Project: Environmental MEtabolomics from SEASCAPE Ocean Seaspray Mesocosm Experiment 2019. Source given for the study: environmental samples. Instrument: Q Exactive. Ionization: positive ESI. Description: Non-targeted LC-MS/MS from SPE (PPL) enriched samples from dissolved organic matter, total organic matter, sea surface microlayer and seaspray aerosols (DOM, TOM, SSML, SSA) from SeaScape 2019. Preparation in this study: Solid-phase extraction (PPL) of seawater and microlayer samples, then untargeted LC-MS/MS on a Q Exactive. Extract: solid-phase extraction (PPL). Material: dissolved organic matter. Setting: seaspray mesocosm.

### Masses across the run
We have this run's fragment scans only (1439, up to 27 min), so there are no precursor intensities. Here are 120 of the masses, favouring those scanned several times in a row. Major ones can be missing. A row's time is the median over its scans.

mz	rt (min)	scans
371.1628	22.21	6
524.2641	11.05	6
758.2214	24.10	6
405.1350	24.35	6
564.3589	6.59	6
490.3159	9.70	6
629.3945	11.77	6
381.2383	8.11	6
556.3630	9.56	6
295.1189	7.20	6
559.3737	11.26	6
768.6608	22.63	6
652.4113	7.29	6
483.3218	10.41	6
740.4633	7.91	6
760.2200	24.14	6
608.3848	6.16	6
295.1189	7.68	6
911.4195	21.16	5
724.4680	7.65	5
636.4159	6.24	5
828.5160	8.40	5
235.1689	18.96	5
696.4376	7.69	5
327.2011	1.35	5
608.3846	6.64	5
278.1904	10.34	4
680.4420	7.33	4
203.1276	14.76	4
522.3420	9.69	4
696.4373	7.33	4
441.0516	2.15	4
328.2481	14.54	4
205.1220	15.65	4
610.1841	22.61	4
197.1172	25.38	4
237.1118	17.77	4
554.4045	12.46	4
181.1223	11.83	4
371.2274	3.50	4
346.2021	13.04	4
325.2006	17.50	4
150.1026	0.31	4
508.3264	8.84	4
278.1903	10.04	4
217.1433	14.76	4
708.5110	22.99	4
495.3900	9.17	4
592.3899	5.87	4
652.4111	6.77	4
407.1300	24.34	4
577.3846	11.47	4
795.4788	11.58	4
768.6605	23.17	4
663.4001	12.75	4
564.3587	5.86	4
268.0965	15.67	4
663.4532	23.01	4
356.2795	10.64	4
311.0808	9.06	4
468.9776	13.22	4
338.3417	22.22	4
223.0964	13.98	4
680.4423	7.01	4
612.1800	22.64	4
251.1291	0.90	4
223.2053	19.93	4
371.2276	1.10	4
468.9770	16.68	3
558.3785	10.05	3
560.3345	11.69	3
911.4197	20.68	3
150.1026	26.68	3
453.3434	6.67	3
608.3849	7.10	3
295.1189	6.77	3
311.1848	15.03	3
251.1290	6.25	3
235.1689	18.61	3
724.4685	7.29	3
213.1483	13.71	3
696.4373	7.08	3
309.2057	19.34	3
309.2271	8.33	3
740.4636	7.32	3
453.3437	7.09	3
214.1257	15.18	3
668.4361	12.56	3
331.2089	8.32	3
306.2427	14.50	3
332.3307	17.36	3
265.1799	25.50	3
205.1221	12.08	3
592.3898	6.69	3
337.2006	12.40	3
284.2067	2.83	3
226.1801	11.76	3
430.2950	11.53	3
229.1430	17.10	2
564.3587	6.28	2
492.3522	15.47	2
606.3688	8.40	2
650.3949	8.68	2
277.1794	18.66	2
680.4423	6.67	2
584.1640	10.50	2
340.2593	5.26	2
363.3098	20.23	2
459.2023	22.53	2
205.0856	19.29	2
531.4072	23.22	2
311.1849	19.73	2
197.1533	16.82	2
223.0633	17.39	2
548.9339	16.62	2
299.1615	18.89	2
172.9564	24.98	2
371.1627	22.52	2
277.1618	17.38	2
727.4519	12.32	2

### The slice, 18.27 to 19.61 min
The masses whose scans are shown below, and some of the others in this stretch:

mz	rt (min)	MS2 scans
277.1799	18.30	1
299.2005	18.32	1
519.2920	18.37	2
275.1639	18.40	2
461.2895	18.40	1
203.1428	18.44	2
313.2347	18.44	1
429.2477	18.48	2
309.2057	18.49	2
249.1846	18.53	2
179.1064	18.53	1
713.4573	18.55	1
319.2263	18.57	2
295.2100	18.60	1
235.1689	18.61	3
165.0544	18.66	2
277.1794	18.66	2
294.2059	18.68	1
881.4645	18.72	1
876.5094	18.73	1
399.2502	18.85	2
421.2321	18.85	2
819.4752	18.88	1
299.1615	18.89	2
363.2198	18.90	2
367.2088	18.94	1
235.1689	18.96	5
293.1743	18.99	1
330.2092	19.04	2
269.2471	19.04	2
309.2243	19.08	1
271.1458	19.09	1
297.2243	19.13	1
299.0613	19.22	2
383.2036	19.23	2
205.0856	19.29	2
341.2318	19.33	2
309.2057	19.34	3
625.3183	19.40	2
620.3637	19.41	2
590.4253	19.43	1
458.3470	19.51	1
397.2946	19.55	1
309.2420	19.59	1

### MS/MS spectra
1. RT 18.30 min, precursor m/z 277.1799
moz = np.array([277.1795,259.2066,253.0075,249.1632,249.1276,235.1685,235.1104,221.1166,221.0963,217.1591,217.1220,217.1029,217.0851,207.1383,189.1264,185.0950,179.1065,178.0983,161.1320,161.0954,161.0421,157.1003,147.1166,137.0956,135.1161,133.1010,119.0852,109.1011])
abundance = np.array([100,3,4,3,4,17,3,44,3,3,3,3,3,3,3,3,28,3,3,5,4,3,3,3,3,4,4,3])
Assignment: The ion is C17H25O3+.
Peaks:
  277.1795: precursor
  235.1685: C15H23O2+ (C2H2O lost)
  221.1166: C13H17O3+ (C4H8 lost)
  217.1591: C15H21O+ (C2H4O2 lost)
  217.1220: C14H17O2+ (C3H8O lost)
  207.1383: C13H19O2+ (C4H6O lost)
  189.1264: C13H17O+ (C4H8O2 lost)
  179.1065: C11H15O2+ (C6H10O lost)
  161.1320: C12H17+
  161.0954: C11H13O+
  157.1003: C12H13+
  147.1166: C11H15+
  137.0956: C9H13O+
  135.1161: C10H15+
  133.1010: C10H13+
  119.0852: C9H11+
  109.1011: C8H13+

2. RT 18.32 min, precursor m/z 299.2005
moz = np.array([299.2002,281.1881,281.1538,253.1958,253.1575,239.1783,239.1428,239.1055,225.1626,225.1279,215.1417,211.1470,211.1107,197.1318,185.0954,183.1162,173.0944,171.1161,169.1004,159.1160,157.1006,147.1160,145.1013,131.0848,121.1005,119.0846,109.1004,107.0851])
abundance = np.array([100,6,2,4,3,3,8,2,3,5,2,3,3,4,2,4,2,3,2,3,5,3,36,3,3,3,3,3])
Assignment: The ion is C20H27O2+.
Peaks:
  299.2002: precursor
  253.1958: C19H25+ (CH2O2 lost)
  253.1575: C18H21O+ (C2H6O lost)
  239.1783: C18H23+ (C2H4O2 lost)
  239.1428: C17H19O+ (C3H8O lost)
  225.1626: C17H21+ (C3H6O2 lost)
  225.1279: C16H17O+ (C4H10O lost)
  211.1470: C16H19+ (C4H8O2 lost)
  211.1107: C15H15O+ (C5H12O lost)
  197.1318: C15H17+
  185.0954: C13H13O+
  183.1162: C14H15+
  171.1161: C13H15+
  169.1004: C13H13+
  159.1160: C12H15+
  157.1006: C12H13+
  147.1160: C11H15+
  145.1013: C11H13+
  131.0848: C10H11+
  121.1005: C9H13+
  119.0846: C9H11+
  109.1004: C8H13+
  107.0851: C8H11+

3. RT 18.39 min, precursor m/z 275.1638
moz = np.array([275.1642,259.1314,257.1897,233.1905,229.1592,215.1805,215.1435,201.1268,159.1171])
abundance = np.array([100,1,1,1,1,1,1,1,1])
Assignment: Ion formula probably C17H23O3+.
Peaks:
  275.1642: precursor
  259.1314: C16H19O3+ (CH4 lost)
  229.1592: C16H21O+ (CH2O2 lost)
  215.1435: C15H19O+ (C2H4O2 lost)
  201.1268: C14H17O+ (C3H6O2 lost)
  159.1171: C12H15+

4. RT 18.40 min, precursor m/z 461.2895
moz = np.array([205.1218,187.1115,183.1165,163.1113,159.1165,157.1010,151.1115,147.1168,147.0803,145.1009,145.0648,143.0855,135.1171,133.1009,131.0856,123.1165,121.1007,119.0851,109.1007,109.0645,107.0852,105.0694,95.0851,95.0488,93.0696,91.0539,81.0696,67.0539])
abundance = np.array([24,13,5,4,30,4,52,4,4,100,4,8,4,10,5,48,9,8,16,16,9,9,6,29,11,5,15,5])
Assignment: The ion is C27H41O6+.
Peaks:
  205.1218: C13H17O2+
  187.1115: C13H15O+
  183.1165: C14H15+
  163.1113: C11H15O+
  159.1165: C12H15+
  151.1115: C10H15O+
  147.0803: C10H11O+
  145.1009: C11H13+
  145.0648: C10H9O+
  143.0855: C11H11+
  135.1171: C10H15+
  133.1009: C10H13+
  131.0856: C10H11+
  123.1165: C9H15+
  121.1007: C9H13+
  119.0851: C9H11+
  109.1007: C8H13+
  109.0645: C7H9O+
  107.0852: C8H11+
  105.0694: C8H9+
  95.0851: C7H11+
  95.0488: C6H7O+
  93.0696: C7H9+
  91.0539: C7H7+
  81.0696: C6H9+
  67.0539: C5H7+

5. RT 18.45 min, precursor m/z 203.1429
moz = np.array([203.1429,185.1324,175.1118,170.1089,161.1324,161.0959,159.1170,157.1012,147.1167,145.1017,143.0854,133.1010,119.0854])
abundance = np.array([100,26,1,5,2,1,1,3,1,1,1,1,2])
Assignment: The ion is C14H19O+.
Peaks:
  203.1429: precursor
  185.1324: C14H17+ (H2O lost)
  170.1089: C13H14+•
  161.1324: C12H17+ (C2H2O lost)
  161.0959: C11H13O+ (C3H6 lost)
  159.1170: C12H15+ (C2H4O lost)
  157.1012: C12H13+ (C2H6O lost)
  119.0854: C9H11+ (C5H8O lost)

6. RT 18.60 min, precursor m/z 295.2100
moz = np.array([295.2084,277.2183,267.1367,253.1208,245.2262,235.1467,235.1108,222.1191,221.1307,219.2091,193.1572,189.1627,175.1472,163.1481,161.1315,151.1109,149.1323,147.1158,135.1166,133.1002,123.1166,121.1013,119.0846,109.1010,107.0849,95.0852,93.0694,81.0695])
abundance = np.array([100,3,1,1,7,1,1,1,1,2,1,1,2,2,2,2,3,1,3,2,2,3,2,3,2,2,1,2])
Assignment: By mass alone: 163.1481 C12H19+, 149.1323 C11H17+, 135.1166 C10H15+, 123.1166 C9H15+, 121.1013 C9H13+, 119.0846 C9H11+, 109.1010 C8H13+, 107.0849 C8H11+, 95.0852 C7H11+, 93.0694 C7H9+, 81.0695 C6H9+. Formula: undetermined. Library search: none.

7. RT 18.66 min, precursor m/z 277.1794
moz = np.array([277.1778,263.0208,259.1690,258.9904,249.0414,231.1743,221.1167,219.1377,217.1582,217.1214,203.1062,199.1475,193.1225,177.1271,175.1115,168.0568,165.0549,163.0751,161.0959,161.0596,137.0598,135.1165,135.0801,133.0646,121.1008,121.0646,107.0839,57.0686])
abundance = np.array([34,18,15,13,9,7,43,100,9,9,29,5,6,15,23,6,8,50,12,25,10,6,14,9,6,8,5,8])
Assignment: The ion is C17H25O3+.
Peaks:
  277.1778: precursor
  259.1690: C17H23O2+ (H2O lost)
  231.1743: C16H23O+ (CH2O2 lost)
  221.1167: C13H17O3+ (C4H8 lost)
  219.1377: C14H19O2+ (C3H6O lost)
  217.1582: C15H21O+ (C2H4O2 lost)
  217.1214: C14H17O2+ (C3H8O lost)
  203.1062: C13H15O2+ (C4H10O lost)
  199.1475: C15H19+ (C2H6O3 lost)
  193.1225: C12H17O2+ (C5H8O lost)
  177.1271: C12H17O+
  175.1115: C12H15O+
  165.0549: C9H9O3+
  163.0751: C10H11O2+
  161.0959: C11H13O+
  161.0596: C10H9O2+
  137.0598: C8H9O2+
  135.1165: C10H15+
  135.0801: C9H11O+
  133.0646: C9H9O+
  121.1008: C9H13+
  121.0646: C8H9O+

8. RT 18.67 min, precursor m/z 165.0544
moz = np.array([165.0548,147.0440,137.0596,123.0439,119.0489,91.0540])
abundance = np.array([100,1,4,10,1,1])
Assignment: The ion is C9H9O3+.
Peaks:
  165.0548: precursor
  147.0440: C9H7O2+ (H2O lost)
  137.0596: C8H9O2+ (CO lost)
  123.0439: C7H7O2+ (C2H2O lost)
  119.0489: C8H7O+ (CH2O2 lost)
  91.0540: C7H7+ (C2H2O3 lost)

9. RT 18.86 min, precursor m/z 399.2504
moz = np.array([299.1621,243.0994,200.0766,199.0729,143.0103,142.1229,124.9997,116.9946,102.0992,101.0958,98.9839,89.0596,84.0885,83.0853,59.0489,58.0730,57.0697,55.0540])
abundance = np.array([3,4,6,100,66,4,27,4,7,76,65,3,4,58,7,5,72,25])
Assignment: [M+H]+ of Tri(butoxyethyl)phosphate (C18H39O7P); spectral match. CCCCOCCOP(=O)(OCCOCCCC)OCCOCCCC Isomers are not excluded.
Peaks:
  299.1621: C12H28O6P+
  243.0994: C8H20O6P+
  199.0729: C6H16O5P+
  143.0103: C2H8O5P+
  124.9997: C2H6O4P+
  101.0958: C6H13O+
  98.9839: H4O4P+
  89.0596: C4H9O2+
  83.0853: C6H11+
  59.0489: C3H7O+
  57.0697: C4H9+
  55.0540: C4H7+

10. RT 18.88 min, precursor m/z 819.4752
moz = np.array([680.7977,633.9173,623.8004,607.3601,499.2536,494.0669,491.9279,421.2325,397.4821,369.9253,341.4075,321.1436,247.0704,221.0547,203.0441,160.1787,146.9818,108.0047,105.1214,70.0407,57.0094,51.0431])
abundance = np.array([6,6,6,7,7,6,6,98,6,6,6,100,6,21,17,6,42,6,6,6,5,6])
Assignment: Comes out with scan 9, and the two masses fit one molecule, C18H39O7P, as [M+H]+ there and [2M+Na]+ here. That would make the ion C36H78NaO14P2+.
Peaks:
  499.2536: C20H46NaO8P2+
  321.1436: C12H27NaO6P+
  221.0547: C6H15NaO5P+

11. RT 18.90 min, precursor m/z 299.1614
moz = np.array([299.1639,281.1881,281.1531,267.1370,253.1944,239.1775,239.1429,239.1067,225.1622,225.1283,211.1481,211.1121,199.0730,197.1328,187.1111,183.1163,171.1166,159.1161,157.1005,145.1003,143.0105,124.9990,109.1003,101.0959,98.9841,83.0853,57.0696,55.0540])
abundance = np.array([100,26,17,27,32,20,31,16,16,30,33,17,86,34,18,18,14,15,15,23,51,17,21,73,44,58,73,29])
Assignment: The ion is C12H28O6P+.
Peaks:
  299.1639: precursor
  199.0730: C6H16O5P+
  159.1161: C12H15+
  157.1005: C12H13+
  145.1003: C11H13+
  143.0105: C2H8O5P+
  124.9990: C2H6O4P+
  109.1003: C8H13+
  101.0959: C6H13O+
  98.9841: H4O4P+
  83.0853: C6H11+
  57.0696: C4H9+
  55.0540: C4H7+

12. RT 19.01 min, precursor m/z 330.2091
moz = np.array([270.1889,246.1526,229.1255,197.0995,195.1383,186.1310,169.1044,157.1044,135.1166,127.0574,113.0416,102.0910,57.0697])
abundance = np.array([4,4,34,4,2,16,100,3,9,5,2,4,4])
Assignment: C17H32NO3S+; most likely C17H31NO3S as [M+H]+. No structure assigned.
Peaks:
  270.1889: C15H28NOS+ (C2H4O2 lost)
  246.1526: C12H24NO2S+ (C5H8O lost)
  229.1255: C12H21O2S+
  186.1310: C10H20NS+
  169.1044: C10H17S+
  135.1166: C10H15+
  127.0574: C7H11S+
  102.0910: C5H12NO+
  57.0697: C4H9+

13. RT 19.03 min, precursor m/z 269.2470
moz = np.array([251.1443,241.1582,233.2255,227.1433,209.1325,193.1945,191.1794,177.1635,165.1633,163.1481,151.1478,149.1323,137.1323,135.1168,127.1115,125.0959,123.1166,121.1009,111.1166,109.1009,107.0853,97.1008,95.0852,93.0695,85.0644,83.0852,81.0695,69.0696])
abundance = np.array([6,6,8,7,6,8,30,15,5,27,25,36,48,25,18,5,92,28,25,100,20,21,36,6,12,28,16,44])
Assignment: C17H33O2+; most likely C17H32O2 as [M+H]+. No structure assigned.
Structure candidates for C17H32O2 [M+H]+, most likely first:
  CC(O)CC1C(C)(O)CCC2C(C)(C)CCCC21C: 0.16
  something else: 0.84
Peaks:
  233.2255: C17H29+ (2 H2O lost)
  193.1945: C14H25+ (C3H8O2 lost)
  191.1794: C14H23+
  165.1633: C12H21+
  151.1478: C11H19+
  137.1323: C10H17+
  135.1168: C10H15+
  127.1115: C8H15O+
  125.0959: C8H13O+
  123.1166: C9H15+
  121.1009: C9H13+
  111.1166: C8H15+
  109.1009: C8H13+
  107.0853: C8H11+
  97.1008: C7H13+
  95.0852: C7H11+
  93.0695: C7H9+
  85.0644: C5H9O+
  83.0852: C6H11+
  81.0695: C6H9+
  69.0696: C5H9+

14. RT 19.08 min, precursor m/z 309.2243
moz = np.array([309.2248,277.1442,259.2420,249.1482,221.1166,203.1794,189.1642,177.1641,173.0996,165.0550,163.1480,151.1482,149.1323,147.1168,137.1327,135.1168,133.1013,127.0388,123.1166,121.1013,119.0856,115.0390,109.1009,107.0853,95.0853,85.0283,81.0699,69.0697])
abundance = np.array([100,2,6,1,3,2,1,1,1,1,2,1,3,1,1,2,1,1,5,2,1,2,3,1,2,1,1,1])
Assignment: Ion formula probably C19H33OS+.
Peaks:
  309.2248: precursor
  259.2420: C19H31+ (H2OS lost)
  203.1794: C15H23+
  189.1642: C14H21+
  177.1641: C13H21+
  173.0996: C9H17OS+
  163.1480: C12H19+
  151.1482: C11H19+
  149.1323: C11H17+
  147.1168: C11H15+
  137.1327: C10H17+
  135.1168: C10H15+
  133.1013: C10H13+
  123.1166: C9H15+
  121.1013: C9H13+
  119.0856: C9H11+
  109.1009: C8H13+
  107.0853: C8H11+
  95.0853: C7H11+
  81.0699: C6H9+
  69.0697: C5H9+

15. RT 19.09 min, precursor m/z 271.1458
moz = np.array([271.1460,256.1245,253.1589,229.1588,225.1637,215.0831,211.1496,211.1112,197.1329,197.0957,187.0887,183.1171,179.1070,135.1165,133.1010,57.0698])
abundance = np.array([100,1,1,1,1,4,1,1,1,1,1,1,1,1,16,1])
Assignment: Precursor loses C4H8 to 215.0831. By mass alone: 135.1165 C10H15+, 133.1010 C10H13+. Candidate ion formulas, none certain: C14H24O3P+, score 0.44. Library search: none.

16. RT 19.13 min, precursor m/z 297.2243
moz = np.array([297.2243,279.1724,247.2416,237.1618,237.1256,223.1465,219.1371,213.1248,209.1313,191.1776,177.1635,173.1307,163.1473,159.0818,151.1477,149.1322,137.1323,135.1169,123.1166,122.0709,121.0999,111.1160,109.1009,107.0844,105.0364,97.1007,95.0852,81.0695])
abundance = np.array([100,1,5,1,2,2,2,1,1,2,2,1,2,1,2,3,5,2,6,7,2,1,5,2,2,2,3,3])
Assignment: By mass alone: 163.1473 C12H19+, 151.1477 C11H19+, 149.1322 C11H17+, 137.1323 C10H17+, 135.1169 C10H15+, 123.1166 C9H15+, 111.1160 C8H15+, 109.1009 C8H13+, 97.1007 C7H13+, 95.0852 C7H11+, 81.0695 C6H9+. Formula: undetermined. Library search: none.

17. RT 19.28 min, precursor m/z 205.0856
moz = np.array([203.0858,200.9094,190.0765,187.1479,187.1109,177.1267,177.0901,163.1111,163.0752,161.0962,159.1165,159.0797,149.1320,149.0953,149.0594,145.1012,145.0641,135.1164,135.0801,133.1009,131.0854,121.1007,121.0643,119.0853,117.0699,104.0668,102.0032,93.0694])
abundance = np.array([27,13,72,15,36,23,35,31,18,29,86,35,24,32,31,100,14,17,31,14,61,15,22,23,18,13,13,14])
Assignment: The ion is C12H13O3+.
Peaks:
  177.0901: C11H13O2+ (CO lost)
  163.0752: C10H11O2+ (C2H2O lost)
  161.0962: C11H13O+ (CO2 lost)
  159.0797: C11H11O+ (CH2O2 lost)
  149.0953: C10H13O+ (C2O2 lost)
  149.0594: C9H9O2+ (C3H4O lost)
  145.0641: C10H9O+ (C2H4O2 lost)
  135.0801: C9H11O+ (C3H2O2 lost)
  133.1009: C10H13+ (C2O3 lost)
  131.0854: C10H11+ (C2H2O3 lost)
  121.1007: C9H13+ (C3O3 lost)
  121.0643: C8H9O+ (C4H4O2 lost)
  119.0853: C9H11+ (C3H2O3 lost)
  117.0699: C9H9+ (C3H4O3 lost)
  93.0694: C7H9+

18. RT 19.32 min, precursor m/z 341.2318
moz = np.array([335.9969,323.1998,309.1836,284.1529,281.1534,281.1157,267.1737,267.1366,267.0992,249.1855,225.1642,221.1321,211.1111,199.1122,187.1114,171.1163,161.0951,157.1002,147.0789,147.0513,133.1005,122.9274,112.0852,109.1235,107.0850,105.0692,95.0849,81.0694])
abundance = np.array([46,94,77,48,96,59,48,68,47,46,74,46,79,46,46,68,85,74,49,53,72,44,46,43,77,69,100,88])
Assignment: Ion formula probably C19H33O5+.

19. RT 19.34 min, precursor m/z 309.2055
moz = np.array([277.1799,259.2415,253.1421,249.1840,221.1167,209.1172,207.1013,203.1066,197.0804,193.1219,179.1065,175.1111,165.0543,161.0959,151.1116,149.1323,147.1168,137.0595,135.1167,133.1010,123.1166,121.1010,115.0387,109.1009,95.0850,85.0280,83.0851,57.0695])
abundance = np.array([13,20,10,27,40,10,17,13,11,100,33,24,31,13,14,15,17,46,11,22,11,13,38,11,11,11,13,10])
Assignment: The ion is C18H29O4+.
Peaks:
  277.1799: C17H25O3+ (CH4O lost)
  253.1421: C14H21O4+ (C4H8 lost)
  249.1840: C16H25O2+ (C2H4O2 lost)
  221.1167: C13H17O3+ (C5H12O lost)
  209.1172: C12H17O3+
  207.1013: C12H15O3+
  197.0804: C10H13O4+
  193.1219: C12H17O2+
  179.1065: C11H15O2+
  175.1111: C12H15O+
  165.0543: C9H9O3+
  161.0959: C11H13O+
  151.1116: C10H15O+
  149.1323: C11H17+
  147.1168: C11H15+
  137.0595: C8H9O2+
  135.1167: C10H15+
  133.1010: C10H13+
  123.1166: C9H15+
  121.1010: C9H13+
  115.0387: C5H7O3+
  109.1009: C8H13+
  95.0850: C7H11+
  85.0280: C4H5O2+
  83.0851: C6H11+
  57.0695: C4H9+

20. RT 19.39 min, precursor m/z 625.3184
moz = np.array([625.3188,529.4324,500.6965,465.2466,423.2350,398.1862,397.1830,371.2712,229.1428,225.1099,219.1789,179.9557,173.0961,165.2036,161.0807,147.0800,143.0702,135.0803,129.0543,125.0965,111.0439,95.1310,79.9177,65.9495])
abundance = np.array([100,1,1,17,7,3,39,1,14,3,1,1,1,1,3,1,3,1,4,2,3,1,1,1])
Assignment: C30H50NaO12+; most likely C30H50O12 as [M+Na]+. No structure assigned.
Peaks:
  625.3188: precursor
  423.2350: C21H36NaO7+
  397.1830: C18H30NaO8+
  229.1428: C12H21O4+
  225.1099: C10H18NaO4+
  161.0807: C7H13O4+
  143.0702: C7H11O3+
  129.0543: C6H9O3+
  125.0965: C8H13O+
  111.0439: C6H7O2+

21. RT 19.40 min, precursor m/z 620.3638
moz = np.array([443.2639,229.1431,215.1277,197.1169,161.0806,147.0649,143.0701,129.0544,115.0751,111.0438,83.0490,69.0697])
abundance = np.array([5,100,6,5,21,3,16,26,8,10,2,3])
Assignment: Comes out with scan 20, and the two masses fit one molecule, C30H50O12, as [M+Na]+ there and [M+NH4]+ here. The ion is then C30H54NO12+.
Peaks:
  443.2639: C23H39O8+
  229.1431: C12H21O4+
  215.1277: C11H19O4+
  197.1169: C11H17O3+
  161.0806: C7H13O4+
  143.0701: C7H11O3+
  129.0544: C6H9O3+
  115.0751: C6H11O2+
  111.0438: C6H7O2+

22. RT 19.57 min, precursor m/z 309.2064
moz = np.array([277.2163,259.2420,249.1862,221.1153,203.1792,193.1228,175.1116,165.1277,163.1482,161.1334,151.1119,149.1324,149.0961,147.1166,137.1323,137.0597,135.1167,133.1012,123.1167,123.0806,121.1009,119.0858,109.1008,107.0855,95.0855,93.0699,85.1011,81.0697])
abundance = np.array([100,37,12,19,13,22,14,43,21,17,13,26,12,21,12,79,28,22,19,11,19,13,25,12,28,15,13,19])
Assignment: The ion is C18H29O4+.
Peaks:
  203.1792: C15H23+
  193.1228: C12H17O2+
  175.1116: C12H15O+
  165.1277: C11H17O+
  163.1482: C12H19+
  151.1119: C10H15O+
  149.1324: C11H17+
  149.0961: C10H13O+
  147.1166: C11H15+
  137.1323: C10H17+
  137.0597: C8H9O2+
  135.1167: C10H15+
  133.1012: C10H13+
  123.1167: C9H15+
  123.0806: C8H11O+
  121.1009: C9H13+
  119.0858: C9H11+
  109.1008: C8H13+
  107.0855: C8H11+
  95.0855: C7H11+
  93.0699: C7H9+
  85.1011: C6H13+
  81.0697: C6H9+

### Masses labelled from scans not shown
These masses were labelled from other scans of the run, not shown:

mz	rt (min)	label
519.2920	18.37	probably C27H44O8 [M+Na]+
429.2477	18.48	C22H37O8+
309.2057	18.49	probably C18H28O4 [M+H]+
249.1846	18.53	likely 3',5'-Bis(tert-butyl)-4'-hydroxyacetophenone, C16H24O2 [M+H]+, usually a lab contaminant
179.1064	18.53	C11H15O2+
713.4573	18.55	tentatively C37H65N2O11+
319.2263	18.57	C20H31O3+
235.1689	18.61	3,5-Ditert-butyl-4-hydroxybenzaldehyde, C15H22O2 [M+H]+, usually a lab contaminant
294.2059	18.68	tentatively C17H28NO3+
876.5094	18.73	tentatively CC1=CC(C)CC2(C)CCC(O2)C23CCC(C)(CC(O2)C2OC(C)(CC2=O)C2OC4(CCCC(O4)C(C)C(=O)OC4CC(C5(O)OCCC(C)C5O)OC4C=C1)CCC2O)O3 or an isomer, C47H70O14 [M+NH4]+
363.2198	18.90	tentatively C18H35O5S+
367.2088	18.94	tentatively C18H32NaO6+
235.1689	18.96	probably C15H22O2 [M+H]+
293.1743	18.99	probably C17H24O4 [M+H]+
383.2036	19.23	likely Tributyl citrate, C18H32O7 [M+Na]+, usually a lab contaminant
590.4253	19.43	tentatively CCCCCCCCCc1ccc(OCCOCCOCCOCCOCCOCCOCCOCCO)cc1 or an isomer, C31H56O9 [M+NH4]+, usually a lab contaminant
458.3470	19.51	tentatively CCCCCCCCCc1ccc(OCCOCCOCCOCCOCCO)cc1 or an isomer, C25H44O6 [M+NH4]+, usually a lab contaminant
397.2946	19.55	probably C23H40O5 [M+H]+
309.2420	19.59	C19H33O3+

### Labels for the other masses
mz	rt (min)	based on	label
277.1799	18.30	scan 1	C17H25O3+
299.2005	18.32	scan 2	C20H27O2+
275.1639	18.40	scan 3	tentatively C17H23O3+
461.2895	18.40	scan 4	C27H41O6+
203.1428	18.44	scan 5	C14H19O+
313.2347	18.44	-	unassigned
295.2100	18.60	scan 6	unassigned
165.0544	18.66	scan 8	C9H9O3+
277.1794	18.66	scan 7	C17H25O3+
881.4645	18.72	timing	probably [M+Na]+ of the molecule that gives 876.5094 (C47H70O14)
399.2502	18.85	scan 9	putatively Tri(butoxyethyl)phosphate, C18H39O7P [M+H]+, usually a lab contaminant
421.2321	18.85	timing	probably [M+Na]+ of the molecule that gives 399.2502 (putatively Tri(butoxyethyl)phosphate), usually a lab contaminant
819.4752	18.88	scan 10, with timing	probably [2M+Na]+ of the molecule that gives 399.2502 (putatively Tri(butoxyethyl)phosphate), usually a lab contaminant
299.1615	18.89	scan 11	C12H28O6P+
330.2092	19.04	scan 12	probably C17H31NO3S [M+H]+
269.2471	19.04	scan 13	probably C17H32O2 [M+H]+
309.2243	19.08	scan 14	tentatively C19H33OS+
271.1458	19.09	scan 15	unassigned
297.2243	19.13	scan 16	unassigned
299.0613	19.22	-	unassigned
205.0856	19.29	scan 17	C12H13O3+
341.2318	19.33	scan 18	tentatively C19H33O5+
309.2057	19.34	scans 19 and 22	C18H29O4+
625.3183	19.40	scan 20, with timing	probably [M+Na]+ of the molecule that gives 620.3637 (C30H50O12)
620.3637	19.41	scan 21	probably C30H50O12 [M+NH4]+

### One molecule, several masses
- At 18.73 min, 2 masses probably come from one molecule, tentatively CC1=CC(C)CC2(C)CCC(O2)C23CCC(C)(CC(O2)C2OC(C)(CC2=O)C2OC4(CCCC(O4)C(C)C(=O)OC4CC(C5(O)OCCC(C)C5O)OC4C=C1)CCC2O)O3 or an isomer (C47H70O14): 876.5094 [M+NH4]+ and 881.4645 [M+Na]+.
- At 18.85 min, 3 masses probably come from one molecule, putatively Tri(butoxyethyl)phosphate (C18H39O7P), usually a lab contaminant: 399.2502 [M+H]+, 421.2321 [M+Na]+ and 819.4752 [2M+Na]+.
- At 19.41 min, 2 masses probably come from one molecule, C30H50O12: 620.3637 [M+NH4]+ and 625.3183 [M+Na]+.